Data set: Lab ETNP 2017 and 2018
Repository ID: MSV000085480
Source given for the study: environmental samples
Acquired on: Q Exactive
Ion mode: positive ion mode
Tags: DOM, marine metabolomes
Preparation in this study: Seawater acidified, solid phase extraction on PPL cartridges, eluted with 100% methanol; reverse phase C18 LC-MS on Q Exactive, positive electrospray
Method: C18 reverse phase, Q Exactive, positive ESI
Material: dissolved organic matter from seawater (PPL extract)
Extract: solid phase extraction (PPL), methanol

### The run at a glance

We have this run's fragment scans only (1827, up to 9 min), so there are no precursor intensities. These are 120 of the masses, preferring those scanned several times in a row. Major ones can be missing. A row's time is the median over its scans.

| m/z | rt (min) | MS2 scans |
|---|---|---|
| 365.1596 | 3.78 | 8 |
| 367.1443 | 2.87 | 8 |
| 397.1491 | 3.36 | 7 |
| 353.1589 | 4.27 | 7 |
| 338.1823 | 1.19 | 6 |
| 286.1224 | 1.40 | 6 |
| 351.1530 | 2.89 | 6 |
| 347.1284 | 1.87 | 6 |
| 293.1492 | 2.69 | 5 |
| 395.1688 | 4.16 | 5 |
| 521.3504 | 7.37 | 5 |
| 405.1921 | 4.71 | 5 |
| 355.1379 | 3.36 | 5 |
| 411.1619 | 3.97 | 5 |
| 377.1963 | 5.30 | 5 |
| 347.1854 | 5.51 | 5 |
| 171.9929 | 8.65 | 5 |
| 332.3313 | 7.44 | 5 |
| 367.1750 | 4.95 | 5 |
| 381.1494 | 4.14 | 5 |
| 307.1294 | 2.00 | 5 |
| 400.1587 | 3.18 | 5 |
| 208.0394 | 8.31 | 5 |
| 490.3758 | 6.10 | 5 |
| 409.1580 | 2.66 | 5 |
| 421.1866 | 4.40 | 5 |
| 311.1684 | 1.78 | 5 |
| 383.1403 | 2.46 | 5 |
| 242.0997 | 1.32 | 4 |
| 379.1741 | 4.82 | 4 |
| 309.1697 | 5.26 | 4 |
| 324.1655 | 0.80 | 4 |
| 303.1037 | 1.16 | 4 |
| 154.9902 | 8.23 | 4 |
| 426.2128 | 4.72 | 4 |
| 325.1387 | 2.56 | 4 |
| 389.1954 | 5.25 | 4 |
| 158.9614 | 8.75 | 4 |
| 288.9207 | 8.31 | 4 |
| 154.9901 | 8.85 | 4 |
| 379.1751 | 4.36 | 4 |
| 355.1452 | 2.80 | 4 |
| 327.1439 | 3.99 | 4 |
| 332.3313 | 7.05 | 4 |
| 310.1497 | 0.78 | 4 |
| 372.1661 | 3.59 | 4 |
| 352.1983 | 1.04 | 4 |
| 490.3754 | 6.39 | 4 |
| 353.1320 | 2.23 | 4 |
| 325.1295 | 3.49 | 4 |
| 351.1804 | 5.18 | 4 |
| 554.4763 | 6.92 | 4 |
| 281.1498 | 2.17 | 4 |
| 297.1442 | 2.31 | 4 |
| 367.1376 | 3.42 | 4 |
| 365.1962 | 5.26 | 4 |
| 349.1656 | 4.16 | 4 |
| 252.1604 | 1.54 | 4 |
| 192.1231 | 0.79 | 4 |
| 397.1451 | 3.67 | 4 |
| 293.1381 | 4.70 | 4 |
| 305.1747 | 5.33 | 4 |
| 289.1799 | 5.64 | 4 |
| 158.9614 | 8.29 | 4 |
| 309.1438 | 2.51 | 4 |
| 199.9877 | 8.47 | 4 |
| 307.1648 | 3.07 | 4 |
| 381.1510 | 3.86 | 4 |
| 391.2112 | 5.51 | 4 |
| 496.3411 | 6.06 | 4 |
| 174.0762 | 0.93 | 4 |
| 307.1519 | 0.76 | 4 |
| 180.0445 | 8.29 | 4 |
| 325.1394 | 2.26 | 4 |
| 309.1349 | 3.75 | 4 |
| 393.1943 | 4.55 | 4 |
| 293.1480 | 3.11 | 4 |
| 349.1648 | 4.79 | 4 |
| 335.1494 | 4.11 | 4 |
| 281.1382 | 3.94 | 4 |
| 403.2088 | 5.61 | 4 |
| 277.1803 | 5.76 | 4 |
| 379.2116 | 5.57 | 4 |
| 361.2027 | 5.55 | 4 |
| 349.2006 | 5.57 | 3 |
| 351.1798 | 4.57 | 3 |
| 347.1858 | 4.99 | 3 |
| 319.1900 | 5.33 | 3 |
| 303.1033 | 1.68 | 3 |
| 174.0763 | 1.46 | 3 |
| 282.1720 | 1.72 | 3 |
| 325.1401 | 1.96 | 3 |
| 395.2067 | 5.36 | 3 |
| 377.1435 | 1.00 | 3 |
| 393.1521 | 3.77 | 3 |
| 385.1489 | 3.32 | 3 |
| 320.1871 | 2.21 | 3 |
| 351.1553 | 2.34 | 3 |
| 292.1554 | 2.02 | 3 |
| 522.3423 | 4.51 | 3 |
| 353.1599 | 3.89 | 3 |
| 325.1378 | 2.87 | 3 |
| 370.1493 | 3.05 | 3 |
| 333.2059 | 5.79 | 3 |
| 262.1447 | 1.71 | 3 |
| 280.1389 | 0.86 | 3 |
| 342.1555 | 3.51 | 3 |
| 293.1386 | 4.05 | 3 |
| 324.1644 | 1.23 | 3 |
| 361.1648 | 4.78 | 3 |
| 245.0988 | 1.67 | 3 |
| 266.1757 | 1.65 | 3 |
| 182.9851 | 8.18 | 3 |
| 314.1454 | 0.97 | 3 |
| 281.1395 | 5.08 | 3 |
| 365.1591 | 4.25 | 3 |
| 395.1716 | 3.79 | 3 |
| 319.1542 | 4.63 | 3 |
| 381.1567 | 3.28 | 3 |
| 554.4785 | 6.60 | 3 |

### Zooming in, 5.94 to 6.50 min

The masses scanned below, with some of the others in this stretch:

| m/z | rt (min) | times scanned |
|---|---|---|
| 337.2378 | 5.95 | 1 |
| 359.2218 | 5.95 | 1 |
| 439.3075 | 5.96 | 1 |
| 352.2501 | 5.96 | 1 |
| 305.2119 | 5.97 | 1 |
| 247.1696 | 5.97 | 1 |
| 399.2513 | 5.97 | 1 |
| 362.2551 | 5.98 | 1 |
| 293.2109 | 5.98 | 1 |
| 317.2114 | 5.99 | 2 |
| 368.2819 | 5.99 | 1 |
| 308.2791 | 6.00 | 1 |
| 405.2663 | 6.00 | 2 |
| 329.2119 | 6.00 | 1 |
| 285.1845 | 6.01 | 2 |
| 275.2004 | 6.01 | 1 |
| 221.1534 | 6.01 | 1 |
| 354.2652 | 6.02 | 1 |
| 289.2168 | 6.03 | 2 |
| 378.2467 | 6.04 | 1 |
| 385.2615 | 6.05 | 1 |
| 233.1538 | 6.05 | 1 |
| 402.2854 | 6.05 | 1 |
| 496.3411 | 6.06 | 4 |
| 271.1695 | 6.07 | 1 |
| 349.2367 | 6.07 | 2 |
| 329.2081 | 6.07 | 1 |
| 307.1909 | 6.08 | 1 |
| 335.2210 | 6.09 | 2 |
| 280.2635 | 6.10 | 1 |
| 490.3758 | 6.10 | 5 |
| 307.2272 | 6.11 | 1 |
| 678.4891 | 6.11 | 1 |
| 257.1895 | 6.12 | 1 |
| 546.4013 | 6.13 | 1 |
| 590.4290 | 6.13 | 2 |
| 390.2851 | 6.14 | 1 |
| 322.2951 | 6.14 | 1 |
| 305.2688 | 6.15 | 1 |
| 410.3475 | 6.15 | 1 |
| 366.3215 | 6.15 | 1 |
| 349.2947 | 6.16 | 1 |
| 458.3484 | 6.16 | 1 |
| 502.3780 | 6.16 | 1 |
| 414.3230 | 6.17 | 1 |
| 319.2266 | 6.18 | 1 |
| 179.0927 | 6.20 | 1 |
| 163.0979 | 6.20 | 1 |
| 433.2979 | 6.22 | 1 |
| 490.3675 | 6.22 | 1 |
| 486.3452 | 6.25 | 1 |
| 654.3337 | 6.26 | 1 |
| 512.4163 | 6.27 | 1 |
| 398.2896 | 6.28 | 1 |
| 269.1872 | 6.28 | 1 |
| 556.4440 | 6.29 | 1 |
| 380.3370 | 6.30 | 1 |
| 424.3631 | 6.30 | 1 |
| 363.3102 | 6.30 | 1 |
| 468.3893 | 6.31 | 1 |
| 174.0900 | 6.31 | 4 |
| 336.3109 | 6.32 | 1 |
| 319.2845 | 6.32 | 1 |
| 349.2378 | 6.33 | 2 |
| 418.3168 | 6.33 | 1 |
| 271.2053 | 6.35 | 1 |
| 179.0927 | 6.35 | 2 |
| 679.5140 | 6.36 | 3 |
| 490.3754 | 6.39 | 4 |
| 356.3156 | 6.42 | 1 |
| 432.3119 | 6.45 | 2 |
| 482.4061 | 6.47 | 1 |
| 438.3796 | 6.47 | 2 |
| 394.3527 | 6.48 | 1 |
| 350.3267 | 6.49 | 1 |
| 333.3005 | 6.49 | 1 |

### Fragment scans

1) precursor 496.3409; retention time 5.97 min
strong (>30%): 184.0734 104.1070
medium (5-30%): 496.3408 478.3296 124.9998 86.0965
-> Level 3: LPC 16:0 | C24H50NO7P | [M+H]+.
Peak formulas, by exact mass: 86.0965: C5H12N+; 104.1070: C5H14NO+; 124.9998: C2H6O4P+; 184.0734: C5H15NO4P+; 478.3296: C24H49NO6P+ (loss of H2O); 496.3408: precursor

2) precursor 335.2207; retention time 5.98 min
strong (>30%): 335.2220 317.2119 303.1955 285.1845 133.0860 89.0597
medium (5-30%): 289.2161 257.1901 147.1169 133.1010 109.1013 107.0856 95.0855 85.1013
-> Best ion formula, uncertain: C20H31O4+.
Peak formulas, by exact mass: 85.1013: C6H13+; 95.0855: C7H11+; 107.0856: C8H11+; 109.1013: C8H13+; 147.1169: C11H15+; 257.1901: C18H25O+ (loss of C2H6O3); 285.1845: C19H25O2+; 289.2161: C19H29O2+ (loss of CH2O2); 303.1955: C19H27O3+ (loss of CH4O); 317.2119: C20H29O3+ (loss of H2O); 335.2220: precursor

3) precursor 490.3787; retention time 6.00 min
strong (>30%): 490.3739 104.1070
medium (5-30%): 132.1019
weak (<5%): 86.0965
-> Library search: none. Formula: undetermined. Small ions: 132.1019 C6H14NO2+, 104.1070 C5H14NO+.

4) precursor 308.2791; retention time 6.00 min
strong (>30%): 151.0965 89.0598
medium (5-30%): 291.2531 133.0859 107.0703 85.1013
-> [M+NH4]+ of C16H34O4; a weak lead is 2-[2-(2-decoxyethoxy)ethoxy]ethanol, CCCCCCCCCCOCCOCCOCCO or something close to it. Class: Organooxygen compounds.
Peak formulas, by exact mass: 85.1013: C6H13+; 107.0703: C4H11O3+; 151.0965: C6H15O4+; 291.2531: C16H35O4+ (loss of NH3)

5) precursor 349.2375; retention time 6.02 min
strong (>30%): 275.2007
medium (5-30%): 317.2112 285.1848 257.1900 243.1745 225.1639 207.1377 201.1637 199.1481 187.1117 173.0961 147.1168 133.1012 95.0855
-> Composition C21H33O4+; not identified further.
Peak formulas, by exact mass: 95.0855: C7H11+; 147.1168: C11H15+; 173.0961: C12H13O+; 187.1117: C13H15O+; 199.1481: C15H19+; 201.1637: C15H21+; 207.1377: C13H19O2+; 243.1745: C17H23O+; 257.1900: C18H25O+ (loss of C3H8O3); 275.2007: C18H27O2+ (loss of C3H6O2); 285.1848: C19H25O2+; 317.2112: C20H29O3+ (loss of CH4O)

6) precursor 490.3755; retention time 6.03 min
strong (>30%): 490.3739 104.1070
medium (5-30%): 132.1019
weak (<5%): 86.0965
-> [M+H]+ of C26H51NO7; probably LDGCC 16:0, CCCCCCCCCCCCCCCC(=O)OCC(O)COC(OCC[N+](C)(C)C)C(=O)[O-] or a near isomer.
Peak formulas, by exact mass: 104.1070: C5H14NO+; 132.1019: C6H14NO2+; 490.3739: precursor

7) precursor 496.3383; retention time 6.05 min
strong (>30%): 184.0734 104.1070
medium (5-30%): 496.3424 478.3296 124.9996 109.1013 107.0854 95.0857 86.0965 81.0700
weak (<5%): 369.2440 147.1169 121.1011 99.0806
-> [M+H]+ of LPC 16:0, C24H50NO7P (rule-based lipid annotation).
Peak formulas, by exact mass: 81.0700: C6H9+; 86.0965: C5H12N+; 95.0857: C7H11+; 99.0806: C6H11O+; 104.1070: C5H14NO+; 107.0854: C8H11+; 109.1013: C8H13+; 121.1011: C9H13+; 124.9996: C2H6O4P+; 147.1169: C11H15+; 184.0734: C5H15NO4P+; 478.3296: C24H49NO6P+ (loss of H2O); 496.3424: precursor

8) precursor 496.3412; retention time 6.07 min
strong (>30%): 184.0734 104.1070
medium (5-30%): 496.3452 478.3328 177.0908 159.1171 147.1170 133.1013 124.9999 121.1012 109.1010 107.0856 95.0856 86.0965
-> Fragments are those of a lysophosphatidylcholine. Mass fits LPC 16:0, C24H50NO7P, as [M+H]+. Branching and the place of the chain on the backbone are not determined.
Peak formulas, by exact mass: 86.0965: C5H12N+; 95.0856: C7H11+; 104.1070: C5H14NO+; 107.0856: C8H11+; 109.1010: C8H13+; 121.1012: C9H13+; 124.9999: C2H6O4P+; 147.1170: C11H15+; 159.1171: C12H15+; 177.0908: C11H13O2+; 184.0734: C5H15NO4P+; 496.3452: precursor

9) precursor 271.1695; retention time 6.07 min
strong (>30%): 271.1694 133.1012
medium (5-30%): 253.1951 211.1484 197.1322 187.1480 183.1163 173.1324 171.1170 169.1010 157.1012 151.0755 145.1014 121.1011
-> Composition C18H23O2+; not identified further.
Peak formulas, by exact mass: 121.1011: C9H13+; 151.0755: C9H11O2+; 157.1012: C12H13+; 169.1010: C13H13+; 171.1170: C13H15+; 173.1324: C13H17+ (loss of C5H6O2); 183.1163: C14H15+ (loss of C4H8O2); 187.1480: C14H19+ (loss of C4H4O2); 197.1322: C15H17+ (loss of C3H6O2); 211.1484: C16H19+ (loss of C2H4O2); 271.1694: precursor

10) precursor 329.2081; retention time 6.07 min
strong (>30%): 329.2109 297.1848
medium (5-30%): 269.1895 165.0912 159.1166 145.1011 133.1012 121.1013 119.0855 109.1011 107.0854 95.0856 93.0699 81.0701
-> Comes out with scan 4, and the two masses fit one molecule, C16H34O4, as [M+NH4]+ there and [M+K]+ here. From this scan alone: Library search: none. Formula: undetermined. Small ions: 159.1166 C12H15+, 121.1013 C9H13+, 119.0855 C9H11+, 109.1011 C8H13+, 107.0854 C8H11+, 95.0856 C7H11+, 93.0699 C7H9+, 81.0701 C6H9+.

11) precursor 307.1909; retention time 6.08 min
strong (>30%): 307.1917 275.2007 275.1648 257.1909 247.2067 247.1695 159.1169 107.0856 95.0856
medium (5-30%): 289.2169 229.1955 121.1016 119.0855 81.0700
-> Composition C18H27O4+; not identified further.
Peak formulas, by exact mass: 81.0700: C6H9+; 95.0856: C7H11+; 107.0856: C8H11+; 119.0855: C9H11+; 121.1016: C9H13+; 159.1169: C12H15+; 229.1955: C17H25+ (loss of CH2O4); 247.1695: C16H23O2+ (loss of C2H4O2); 275.1648: C17H23O3+ (loss of CH4O); 307.1917: precursor

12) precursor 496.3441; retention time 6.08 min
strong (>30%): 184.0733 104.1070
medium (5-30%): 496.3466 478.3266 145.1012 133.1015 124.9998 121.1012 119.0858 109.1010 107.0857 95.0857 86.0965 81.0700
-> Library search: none. Tentative formulas, best first: C31H46NO4+, score 0.29; C28H50NO4S+, score 0.10. Small ions: 121.1012 C9H13+, 119.0858 C9H11+, 109.1010 C8H13+, 107.0857 C8H11+, 104.1070 C5H14NO+, 95.0857 C7H11+, 86.0965 C5H12N+, 81.0700 C6H9+.

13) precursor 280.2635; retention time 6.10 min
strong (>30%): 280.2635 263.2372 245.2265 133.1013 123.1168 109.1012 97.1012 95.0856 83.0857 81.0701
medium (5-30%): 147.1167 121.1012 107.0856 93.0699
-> Composition C18H34NO+; not identified further. Class: Fatty Acyls.
Peak formulas, by exact mass: 81.0701: C6H9+; 83.0857: C6H11+; 93.0699: C7H9+; 95.0856: C7H11+; 97.1012: C7H13+; 107.0856: C8H11+; 109.1012: C8H13+; 121.1012: C9H13+; 123.1168: C9H15+; 147.1167: C11H15+; 245.2265: C18H29+ (loss of H2O + NH3); 263.2372: C18H31O+ (loss of NH3); 280.2635: precursor

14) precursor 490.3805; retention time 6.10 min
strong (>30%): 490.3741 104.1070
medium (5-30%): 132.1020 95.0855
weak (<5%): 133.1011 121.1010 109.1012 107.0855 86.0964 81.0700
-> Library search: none. Tentative formulas, best first: C30H53NO2P+, score 0.30. Small ions: 132.1020 C6H14NO2+, 104.1070 C5H14NO+, 95.0855 C7H11+, 86.0964 C5H12N+.

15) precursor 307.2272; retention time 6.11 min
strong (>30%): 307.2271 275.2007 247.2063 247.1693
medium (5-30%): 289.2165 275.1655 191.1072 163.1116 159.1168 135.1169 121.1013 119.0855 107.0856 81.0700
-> Likely formula C19H30O3 ([M+H]+, ion C19H31O3+).
Peak formulas, by exact mass: 81.0700: C6H9+; 107.0856: C8H11+; 119.0855: C9H11+; 121.1013: C9H13+; 135.1169: C10H15+; 159.1168: C12H15+; 163.1116: C11H15O+; 191.1072: C12H15O2+; 247.1693: C16H23O2+ (loss of C3H8O); 247.2063: C17H27O+ (loss of C2H4O2); 275.2007: C18H27O2+ (loss of CH4O); 289.2165: C19H29O2+ (loss of H2O); 307.2271: precursor

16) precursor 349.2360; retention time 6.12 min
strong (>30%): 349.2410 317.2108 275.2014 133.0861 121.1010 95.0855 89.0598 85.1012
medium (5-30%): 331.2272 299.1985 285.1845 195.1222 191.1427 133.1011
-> Likely formula C21H32O4 ([M+H]+, ion C21H33O4+).
Peak formulas, by exact mass: 85.1012: C6H13+; 95.0855: C7H11+; 121.1010: C9H13+; 191.1427: C13H19O+; 275.2014: C18H27O2+ (loss of C3H6O2); 285.1845: C19H25O2+; 317.2108: C20H29O3+ (loss of CH4O); 331.2272: C21H31O3+ (loss of H2O); 349.2410: precursor

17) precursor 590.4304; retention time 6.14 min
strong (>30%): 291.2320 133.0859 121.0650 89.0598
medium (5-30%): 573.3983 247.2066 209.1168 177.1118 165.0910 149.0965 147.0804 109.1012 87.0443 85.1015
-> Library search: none. Formula: undetermined. Small ions: 149.0965 C10H13O+, 121.0650 C8H9O+, 109.1012 C8H13+, 89.0598 C4H9O2+, 87.0443 C4H7O2+, 85.1015 C6H13+.

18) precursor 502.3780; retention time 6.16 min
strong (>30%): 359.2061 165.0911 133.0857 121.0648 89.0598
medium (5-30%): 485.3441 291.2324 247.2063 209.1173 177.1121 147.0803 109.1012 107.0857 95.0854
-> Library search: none. Formula: undetermined. Small ions: 121.0648 C8H9O+, 109.1012 C8H13+, 107.0857 C8H11+, 95.0854 C7H11+, 89.0598 C4H9O2+.

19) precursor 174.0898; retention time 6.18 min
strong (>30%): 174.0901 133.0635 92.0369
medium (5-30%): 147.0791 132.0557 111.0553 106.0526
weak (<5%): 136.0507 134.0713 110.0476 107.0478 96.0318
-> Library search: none. Formula: undetermined. Small ions: 132.0557 C7H6N3+.

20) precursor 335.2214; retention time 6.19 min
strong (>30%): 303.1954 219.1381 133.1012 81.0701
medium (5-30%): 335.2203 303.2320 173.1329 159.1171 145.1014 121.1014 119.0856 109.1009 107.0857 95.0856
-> Composition C20H31O4+; not identified further.
Peak formulas, by exact mass: 81.0701: C6H9+; 95.0856: C7H11+; 107.0857: C8H11+; 109.1009: C8H13+; 119.0856: C9H11+; 121.1014: C9H13+; 159.1171: C12H15+; 173.1329: C13H17+; 219.1381: C14H19O2+; 303.1954: C19H27O3+ (loss of CH4O); 335.2203: precursor

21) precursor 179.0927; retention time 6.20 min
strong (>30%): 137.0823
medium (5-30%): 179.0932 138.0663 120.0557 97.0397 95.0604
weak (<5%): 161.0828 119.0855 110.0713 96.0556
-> Composition C8H11N4O+; not identified further.
Peak formulas, by exact mass: 95.0604: C5H7N2+ (loss of C3H4N2O); 96.0556: C4H6N3+ (loss of C4H5NO); 97.0397: C4H5N2O+ (loss of C4H6N2); 110.0713: C5H8N3+ (loss of C3H3NO); 120.0557: C6H6N3+ (loss of C2H5NO); 137.0823: C6H9N4+ (loss of C2H2O); 138.0663: C6H8N3O+ (loss of C2H3N); 179.0932: precursor

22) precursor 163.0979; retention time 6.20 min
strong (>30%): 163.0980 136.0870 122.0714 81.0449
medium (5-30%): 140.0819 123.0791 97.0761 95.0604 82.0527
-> Composition C8H11N4+; not identified further.
Peak formulas, by exact mass: 81.0449: C4H5N2+ (loss of C4H6N2); 95.0604: C5H7N2+ (loss of C3H4N2); 97.0761: C5H9N2+ (loss of C3H2N2); 122.0714: C6H8N3+ (loss of C2H3N); 123.0791: C6H9N3+•; 136.0870: C7H10N3+ (loss of HCN); 163.0980: precursor

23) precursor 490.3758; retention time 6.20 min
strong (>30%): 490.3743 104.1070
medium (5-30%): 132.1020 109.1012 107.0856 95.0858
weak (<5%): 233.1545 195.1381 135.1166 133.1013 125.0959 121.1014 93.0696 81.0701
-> [M+H]+ of C26H51NO7; a weak lead is LDGCC 16:0, CCCCCCCCCCCCCCCC(=O)OCC(O)COC(OCC[N+](C)(C)C)C(=O)[O-] or something close to it.
Peak formulas, by exact mass: 81.0701: C6H9+; 93.0696: C7H9+; 95.0858: C7H11+; 104.1070: C5H14NO+; 107.0856: C8H11+; 109.1012: C8H13+; 121.1014: C9H13+; 125.0959: C8H13O+; 132.1020: C6H14NO2+; 135.1166: C10H15+; 195.1381: C12H19O2+; 233.1545: C15H21O2+; 490.3743: precursor

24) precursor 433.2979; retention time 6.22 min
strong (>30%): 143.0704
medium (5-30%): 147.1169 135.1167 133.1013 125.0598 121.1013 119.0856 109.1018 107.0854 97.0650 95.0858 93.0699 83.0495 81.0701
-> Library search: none. Tentative formulas, best first: C23H45O5S+, score 0.81. If right, neutral C23H44O5S, [M+H]+. If C23H45O5S+: fragments: 147.1169 C11H15+, 143.0704 C7H11O3+, 135.1167 C10H15+, 125.0598 C7H9O2+, 121.1013 C9H13+, 119.0856 C9H11+, 109.1018 C8H13+, 107.0854 C8H11+, 97.0650 C6H9O+, 95.0858 C7H11+, 93.0699 C7H9+, 83.0495 C5H7O+, 81.0701 C6H9+.

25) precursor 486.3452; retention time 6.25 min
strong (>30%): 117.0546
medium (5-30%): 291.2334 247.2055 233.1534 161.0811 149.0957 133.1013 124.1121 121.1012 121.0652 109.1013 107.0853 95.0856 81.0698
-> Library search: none. Formula: undetermined. Small ions: 161.0811 C7H13O4+, 124.1121 C8H14N+, 121.1012 C9H13+, 121.0652 C8H9O+, 117.0546 C5H9O3+, 109.1013 C8H13+, 107.0853 C8H11+, 95.0856 C7H11+, 81.0698 C6H9+.

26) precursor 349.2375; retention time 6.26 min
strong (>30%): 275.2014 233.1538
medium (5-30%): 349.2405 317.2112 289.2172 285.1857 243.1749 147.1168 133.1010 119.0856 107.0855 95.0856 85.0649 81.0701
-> Composition C21H33O4+; not identified further.
Peak formulas, by exact mass: 81.0701: C6H9+; 85.0649: C5H9O+; 95.0856: C7H11+; 107.0855: C8H11+; 119.0856: C9H11+; 147.1168: C11H15+; 233.1538: C15H21O2+; 243.1749: C17H23O+; 275.2014: C18H27O2+ (loss of C3H6O2); 285.1857: C19H25O2+; 289.2172: C19H29O2+ (loss of C2H4O2); 317.2112: C20H29O3+ (loss of CH4O); 349.2405: precursor

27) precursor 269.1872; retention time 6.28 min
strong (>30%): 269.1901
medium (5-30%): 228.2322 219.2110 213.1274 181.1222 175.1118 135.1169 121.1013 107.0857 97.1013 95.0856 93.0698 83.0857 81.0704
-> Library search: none. Formula: undetermined. Small ions: 135.1169 C10H15+, 121.1013 C9H13+, 107.0857 C8H11+, 97.1013 C7H13+, 95.0856 C7H11+, 93.0698 C7H9+, 83.0857 C6H11+, 81.0704 C6H9+.

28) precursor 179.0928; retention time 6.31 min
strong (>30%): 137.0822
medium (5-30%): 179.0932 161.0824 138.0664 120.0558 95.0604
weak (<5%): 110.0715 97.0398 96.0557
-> Composition C8H11N4O+; not identified further.
Peak formulas, by exact mass: 95.0604: C5H7N2+ (loss of C3H4N2O); 96.0557: C4H6N3+ (loss of C4H5NO); 97.0398: C4H5N2O+ (loss of C4H6N2); 120.0558: C6H6N3+ (loss of C2H5NO); 137.0822: C6H9N4+ (loss of C2H2O); 138.0664: C6H8N3O+ (loss of C2H3N); 161.0824: C8H9N4+ (loss of H2O); 179.0932: precursor

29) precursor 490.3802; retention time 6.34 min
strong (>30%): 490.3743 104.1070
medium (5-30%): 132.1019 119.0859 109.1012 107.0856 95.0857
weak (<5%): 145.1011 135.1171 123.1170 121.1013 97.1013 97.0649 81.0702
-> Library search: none. Tentative formulas, best first: C30H53NO2P+, score 0.25. Small ions: 135.1171 C10H15+, 132.1019 C6H14NO2+, 123.1170 C9H15+, 121.1013 C9H13+, 119.0859 C9H11+, 109.1012 C8H13+, 107.0856 C8H11+, 104.1070 C5H14NO+, 97.1013 C7H13+, 97.0649 C6H9O+, 95.0857 C7H11+, 81.0702 C6H9+.

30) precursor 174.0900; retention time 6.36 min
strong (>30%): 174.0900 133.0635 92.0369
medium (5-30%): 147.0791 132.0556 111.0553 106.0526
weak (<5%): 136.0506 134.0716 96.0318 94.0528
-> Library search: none. Formula: undetermined. Mass differences fit HCN to 147.0791. Small ions: 132.0556 C7H6N3+.

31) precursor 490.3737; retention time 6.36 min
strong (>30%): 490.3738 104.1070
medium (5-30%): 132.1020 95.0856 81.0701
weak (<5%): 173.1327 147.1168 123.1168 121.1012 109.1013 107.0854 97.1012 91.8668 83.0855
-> [M+H]+ of C26H51NO7; a weak lead is LDGCC 16:0, CCCCCCCCCCCCCCCC(=O)OCC(O)COC(OCC[N+](C)(C)C)C(=O)[O-] or something close to it.
Peak formulas, by exact mass: 81.0701: C6H9+; 83.0855: C6H11+; 95.0856: C7H11+; 97.1012: C7H13+; 104.1070: C5H14NO+; 107.0854: C8H11+; 109.1013: C8H13+; 121.1012: C9H13+; 123.1168: C9H15+; 132.1020: C6H14NO2+; 147.1168: C11H15+; 173.1327: C13H17+; 490.3738: precursor

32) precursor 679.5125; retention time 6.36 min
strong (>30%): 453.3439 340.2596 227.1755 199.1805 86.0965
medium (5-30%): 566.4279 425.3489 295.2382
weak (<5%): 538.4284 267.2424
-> Composition C36H67N6O6+; not identified further. Class: Carboxylic acids and derivatives.
Peak formulas, by exact mass: 86.0965: C5H12N+; 199.1805: C11H23N2O+; 227.1755: C12H23N2O2+; 295.2382: C17H31N2O2+; 340.2596: C18H34N3O3+; 425.3489: C23H45N4O3+; 453.3439: C24H45N4O4+; 566.4279: C30H56N5O5+

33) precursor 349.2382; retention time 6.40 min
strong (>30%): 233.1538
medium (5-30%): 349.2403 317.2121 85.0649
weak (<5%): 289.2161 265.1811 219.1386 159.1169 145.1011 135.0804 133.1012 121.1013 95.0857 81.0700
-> Composition C21H33O4+; not identified further.
Peak formulas, by exact mass: 85.0649: C5H9O+; 95.0857: C7H11+; 219.1386: C14H19O2+; 233.1538: C15H21O2+; 317.2121: C20H29O3+ (loss of CH4O); 349.2403: precursor

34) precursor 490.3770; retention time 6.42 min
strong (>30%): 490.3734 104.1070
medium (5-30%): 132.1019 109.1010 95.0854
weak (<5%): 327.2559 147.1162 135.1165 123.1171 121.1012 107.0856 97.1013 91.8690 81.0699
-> [M+H]+ of C26H51NO7; a weak lead is LDGCC 16:0, CCCCCCCCCCCCCCCC(=O)OCC(O)COC(OCC[N+](C)(C)C)C(=O)[O-] or something close to it.
Peak formulas, by exact mass: 81.0699: C6H9+; 95.0854: C7H11+; 97.1013: C7H13+; 104.1070: C5H14NO+; 107.0856: C8H11+; 109.1010: C8H13+; 121.1012: C9H13+; 123.1171: C9H15+; 132.1019: C6H14NO2+; 135.1165: C10H15+; 147.1162: C11H15+; 490.3734: precursor

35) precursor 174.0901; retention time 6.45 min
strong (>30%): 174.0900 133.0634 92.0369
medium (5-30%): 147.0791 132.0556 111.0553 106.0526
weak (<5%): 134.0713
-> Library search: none. Formula: undetermined. Mass differences fit HCN to 147.0791. Small ions: 132.0556 C7H6N3+.

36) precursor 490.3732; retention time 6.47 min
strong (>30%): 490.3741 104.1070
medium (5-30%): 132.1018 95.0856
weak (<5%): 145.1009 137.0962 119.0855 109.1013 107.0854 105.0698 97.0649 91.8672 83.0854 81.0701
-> [M+H]+ of C26H51NO7; a weak lead is LDGCC 16:0, CCCCCCCCCCCCCCCC(=O)OCC(O)COC(OCC[N+](C)(C)C)C(=O)[O-] or something close to it. A better scan would help confirm this.
Peak formulas, by exact mass: 81.0701: C6H9+; 83.0854: C6H11+; 95.0856: C7H11+; 97.0649: C6H9O+; 104.1070: C5H14NO+; 105.0698: C8H9+; 107.0854: C8H11+; 109.1013: C8H13+; 119.0855: C9H11+; 132.1018: C6H14NO2+; 137.0962: C9H13O+; 490.3741: precursor

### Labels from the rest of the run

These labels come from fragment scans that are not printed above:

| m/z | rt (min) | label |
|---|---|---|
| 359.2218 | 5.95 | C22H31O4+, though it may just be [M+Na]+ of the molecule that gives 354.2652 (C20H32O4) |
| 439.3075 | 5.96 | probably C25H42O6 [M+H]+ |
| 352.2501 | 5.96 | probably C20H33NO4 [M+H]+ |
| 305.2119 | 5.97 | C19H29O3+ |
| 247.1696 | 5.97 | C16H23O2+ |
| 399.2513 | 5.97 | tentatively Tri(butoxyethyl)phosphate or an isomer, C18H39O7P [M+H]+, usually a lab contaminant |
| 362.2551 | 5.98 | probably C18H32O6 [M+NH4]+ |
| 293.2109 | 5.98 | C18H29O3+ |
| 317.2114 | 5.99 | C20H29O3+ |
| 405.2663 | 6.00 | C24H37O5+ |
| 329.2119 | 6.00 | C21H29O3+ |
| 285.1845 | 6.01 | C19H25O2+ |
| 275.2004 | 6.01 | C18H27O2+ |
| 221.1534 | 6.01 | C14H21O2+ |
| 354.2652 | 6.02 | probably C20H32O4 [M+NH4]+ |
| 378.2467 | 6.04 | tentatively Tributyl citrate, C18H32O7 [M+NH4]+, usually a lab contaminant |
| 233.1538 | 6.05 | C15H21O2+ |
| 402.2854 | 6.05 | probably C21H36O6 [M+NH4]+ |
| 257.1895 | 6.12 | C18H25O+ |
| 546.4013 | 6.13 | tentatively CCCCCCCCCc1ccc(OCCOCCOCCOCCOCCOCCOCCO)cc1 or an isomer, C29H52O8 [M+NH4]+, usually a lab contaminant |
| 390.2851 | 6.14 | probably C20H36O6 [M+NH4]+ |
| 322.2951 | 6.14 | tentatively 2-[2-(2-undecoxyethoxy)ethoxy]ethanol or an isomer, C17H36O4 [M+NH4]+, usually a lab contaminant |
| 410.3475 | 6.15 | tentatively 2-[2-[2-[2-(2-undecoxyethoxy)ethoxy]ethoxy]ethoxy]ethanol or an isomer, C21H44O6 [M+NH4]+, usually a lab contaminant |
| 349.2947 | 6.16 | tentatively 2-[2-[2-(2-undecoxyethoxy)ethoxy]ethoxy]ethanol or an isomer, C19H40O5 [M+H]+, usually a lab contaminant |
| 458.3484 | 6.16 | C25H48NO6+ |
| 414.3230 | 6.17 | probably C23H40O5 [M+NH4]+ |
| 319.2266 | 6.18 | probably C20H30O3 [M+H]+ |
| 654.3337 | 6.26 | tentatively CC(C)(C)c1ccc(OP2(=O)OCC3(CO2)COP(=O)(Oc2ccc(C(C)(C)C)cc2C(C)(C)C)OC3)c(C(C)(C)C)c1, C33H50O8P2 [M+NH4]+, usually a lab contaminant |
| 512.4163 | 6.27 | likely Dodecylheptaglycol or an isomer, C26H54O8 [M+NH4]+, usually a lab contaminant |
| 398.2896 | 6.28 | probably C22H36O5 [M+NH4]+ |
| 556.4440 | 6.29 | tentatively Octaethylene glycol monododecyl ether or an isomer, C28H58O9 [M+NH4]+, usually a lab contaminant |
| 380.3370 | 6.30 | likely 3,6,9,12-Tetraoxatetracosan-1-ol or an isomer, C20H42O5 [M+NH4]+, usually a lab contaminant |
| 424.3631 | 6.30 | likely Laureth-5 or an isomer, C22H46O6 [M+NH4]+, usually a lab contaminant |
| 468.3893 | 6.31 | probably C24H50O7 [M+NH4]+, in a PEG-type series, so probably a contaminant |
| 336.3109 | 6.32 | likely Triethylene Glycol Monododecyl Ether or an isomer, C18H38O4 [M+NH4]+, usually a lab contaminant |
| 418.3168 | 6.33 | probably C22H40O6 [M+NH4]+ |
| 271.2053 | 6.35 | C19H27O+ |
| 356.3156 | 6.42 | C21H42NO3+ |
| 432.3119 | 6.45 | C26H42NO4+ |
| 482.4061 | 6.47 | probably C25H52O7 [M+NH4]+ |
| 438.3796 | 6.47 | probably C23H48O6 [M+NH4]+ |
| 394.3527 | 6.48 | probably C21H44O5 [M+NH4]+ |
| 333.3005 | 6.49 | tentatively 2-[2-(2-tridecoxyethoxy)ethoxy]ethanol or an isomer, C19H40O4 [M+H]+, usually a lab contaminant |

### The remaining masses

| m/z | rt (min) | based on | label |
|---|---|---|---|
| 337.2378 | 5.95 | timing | probably [M+H]+ of the molecule that gives 354.2652 (C20H32O4) |
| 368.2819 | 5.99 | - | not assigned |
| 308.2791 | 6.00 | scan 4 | tentatively 2-[2-(2-decoxyethoxy)ethoxy]ethanol or an isomer, C16H34O4 [M+NH4]+, usually a lab contaminant |
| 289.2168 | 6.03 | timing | probably [M+H-H2O]+ of the molecule that gives 307.2272 (C19H30O3) |
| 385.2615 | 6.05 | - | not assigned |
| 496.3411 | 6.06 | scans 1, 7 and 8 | LPC 16:0, C24H50NO7P [M+H]+ |
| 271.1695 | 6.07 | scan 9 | C18H23O2+ |
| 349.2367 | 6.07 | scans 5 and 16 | probably C21H32O4 [M+H]+ |
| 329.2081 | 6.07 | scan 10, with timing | probably [M+K]+ of the molecule that gives 308.2791 (tentatively 2-[2-(2-decoxyethoxy)ethoxy]ethanol or an isomer), usually a lab contaminant |
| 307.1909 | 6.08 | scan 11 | C18H27O4+ |
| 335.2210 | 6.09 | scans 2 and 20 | tentatively C20H31O4+ |
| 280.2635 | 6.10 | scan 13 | C18H34NO+ |
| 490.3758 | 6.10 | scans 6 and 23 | likely LDGCC 16:0 or an isomer, C26H51NO7 [M+H]+ |
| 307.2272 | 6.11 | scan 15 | probably C19H30O3 [M+H]+ |
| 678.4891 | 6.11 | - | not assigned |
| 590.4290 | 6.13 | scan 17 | not assigned |
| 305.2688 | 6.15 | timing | probably [M+H]+ of the molecule that gives 322.2951 (tentatively 2-[2-(2-undecoxyethoxy)ethoxy]ethanol or an isomer), usually a lab contaminant |
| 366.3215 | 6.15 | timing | probably [M+NH4]+ of the molecule that gives 349.2947 (C19H40O5), usually a lab contaminant |
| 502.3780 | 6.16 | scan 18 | not assigned |
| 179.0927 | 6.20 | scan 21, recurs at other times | C8H11N4O+ (perhaps background, or a peak's tail) |
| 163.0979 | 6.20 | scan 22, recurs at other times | C8H11N4+ (perhaps background, or a peak's tail) |
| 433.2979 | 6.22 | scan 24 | not assigned |
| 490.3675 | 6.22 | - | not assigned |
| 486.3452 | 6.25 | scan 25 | not assigned |
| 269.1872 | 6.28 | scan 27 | not assigned |
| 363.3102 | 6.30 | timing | probably [M+H]+ of the molecule that gives 380.3370 (likely 3,6,9,12-Tetraoxatetracosan-1-ol or an isomer), usually a lab contaminant |
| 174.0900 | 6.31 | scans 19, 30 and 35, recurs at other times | not assigned (perhaps background, or a peak's tail) |
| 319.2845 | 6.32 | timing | probably [M+H]+ of the molecule that gives 336.3109 (likely Triethylene Glycol Monododecyl Ether or an isomer), usually a lab contaminant |
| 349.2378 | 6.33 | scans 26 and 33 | C21H33O4+ |
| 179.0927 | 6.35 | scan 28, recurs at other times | C8H11N4O+ (perhaps background, or a peak's tail) |
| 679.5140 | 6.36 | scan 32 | C36H67N6O6+ |
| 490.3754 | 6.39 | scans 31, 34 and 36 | tentatively LDGCC 16:0 or an isomer, C26H51NO7 [M+H]+ |
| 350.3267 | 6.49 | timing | probably [M+NH4]+ of the molecule that gives 333.3005 (tentatively 2-[2-(2-tridecoxyethoxy)ethoxy]ethanol or an isomer), usually a lab contaminant |

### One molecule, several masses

- At 6.00 min, 2 masses probably come from one molecule, tentatively 2-[2-(2-decoxyethoxy)ethoxy]ethanol or an isomer (C16H34O4), usually a lab contaminant: 308.2791 [M+NH4]+ and 329.2081 [M+K]+.
- At 6.02 min, 2 masses probably come from one molecule, C20H32O4: 354.2652 [M+NH4]+ and 337.2378 [M+H]+.
- At 6.11 min, 2 masses probably come from one molecule, C19H30O3: 307.2272 [M+H]+ and 289.2168 [M+H-H2O]+.
- At 6.14 min, 2 masses probably come from one molecule, tentatively 2-[2-(2-undecoxyethoxy)ethoxy]ethanol or an isomer (C17H36O4), usually a lab contaminant: 322.2951 [M+NH4]+ and 305.2688 [M+H]+.
- At 6.16 min, 2 masses probably come from one molecule, tentatively 2-[2-[2-(2-undecoxyethoxy)ethoxy]ethoxy]ethanol or an isomer (C19H40O5), usually a lab contaminant: 349.2947 [M+H]+ and 366.3215 [M+NH4]+.
- At 6.30 min, 2 masses probably come from one molecule, likely 3,6,9,12-Tetraoxatetracosan-1-ol or an isomer (C20H42O5), usually a lab contaminant: 380.3370 [M+NH4]+ and 363.3102 [M+H]+.
- At 6.32 min, 2 masses probably come from one molecule, likely Triethylene Glycol Monododecyl Ether or an isomer (C18H38O4), usually a lab contaminant: 336.3109 [M+NH4]+ and 319.2845 [M+H]+.
- At 6.49 min, 2 masses probably come from one molecule, tentatively 2-[2-(2-tridecoxyethoxy)ethoxy]ethanol or an isomer (C19H40O4), usually a lab contaminant: 333.3005 [M+H]+ and 350.3267 [M+NH4]+.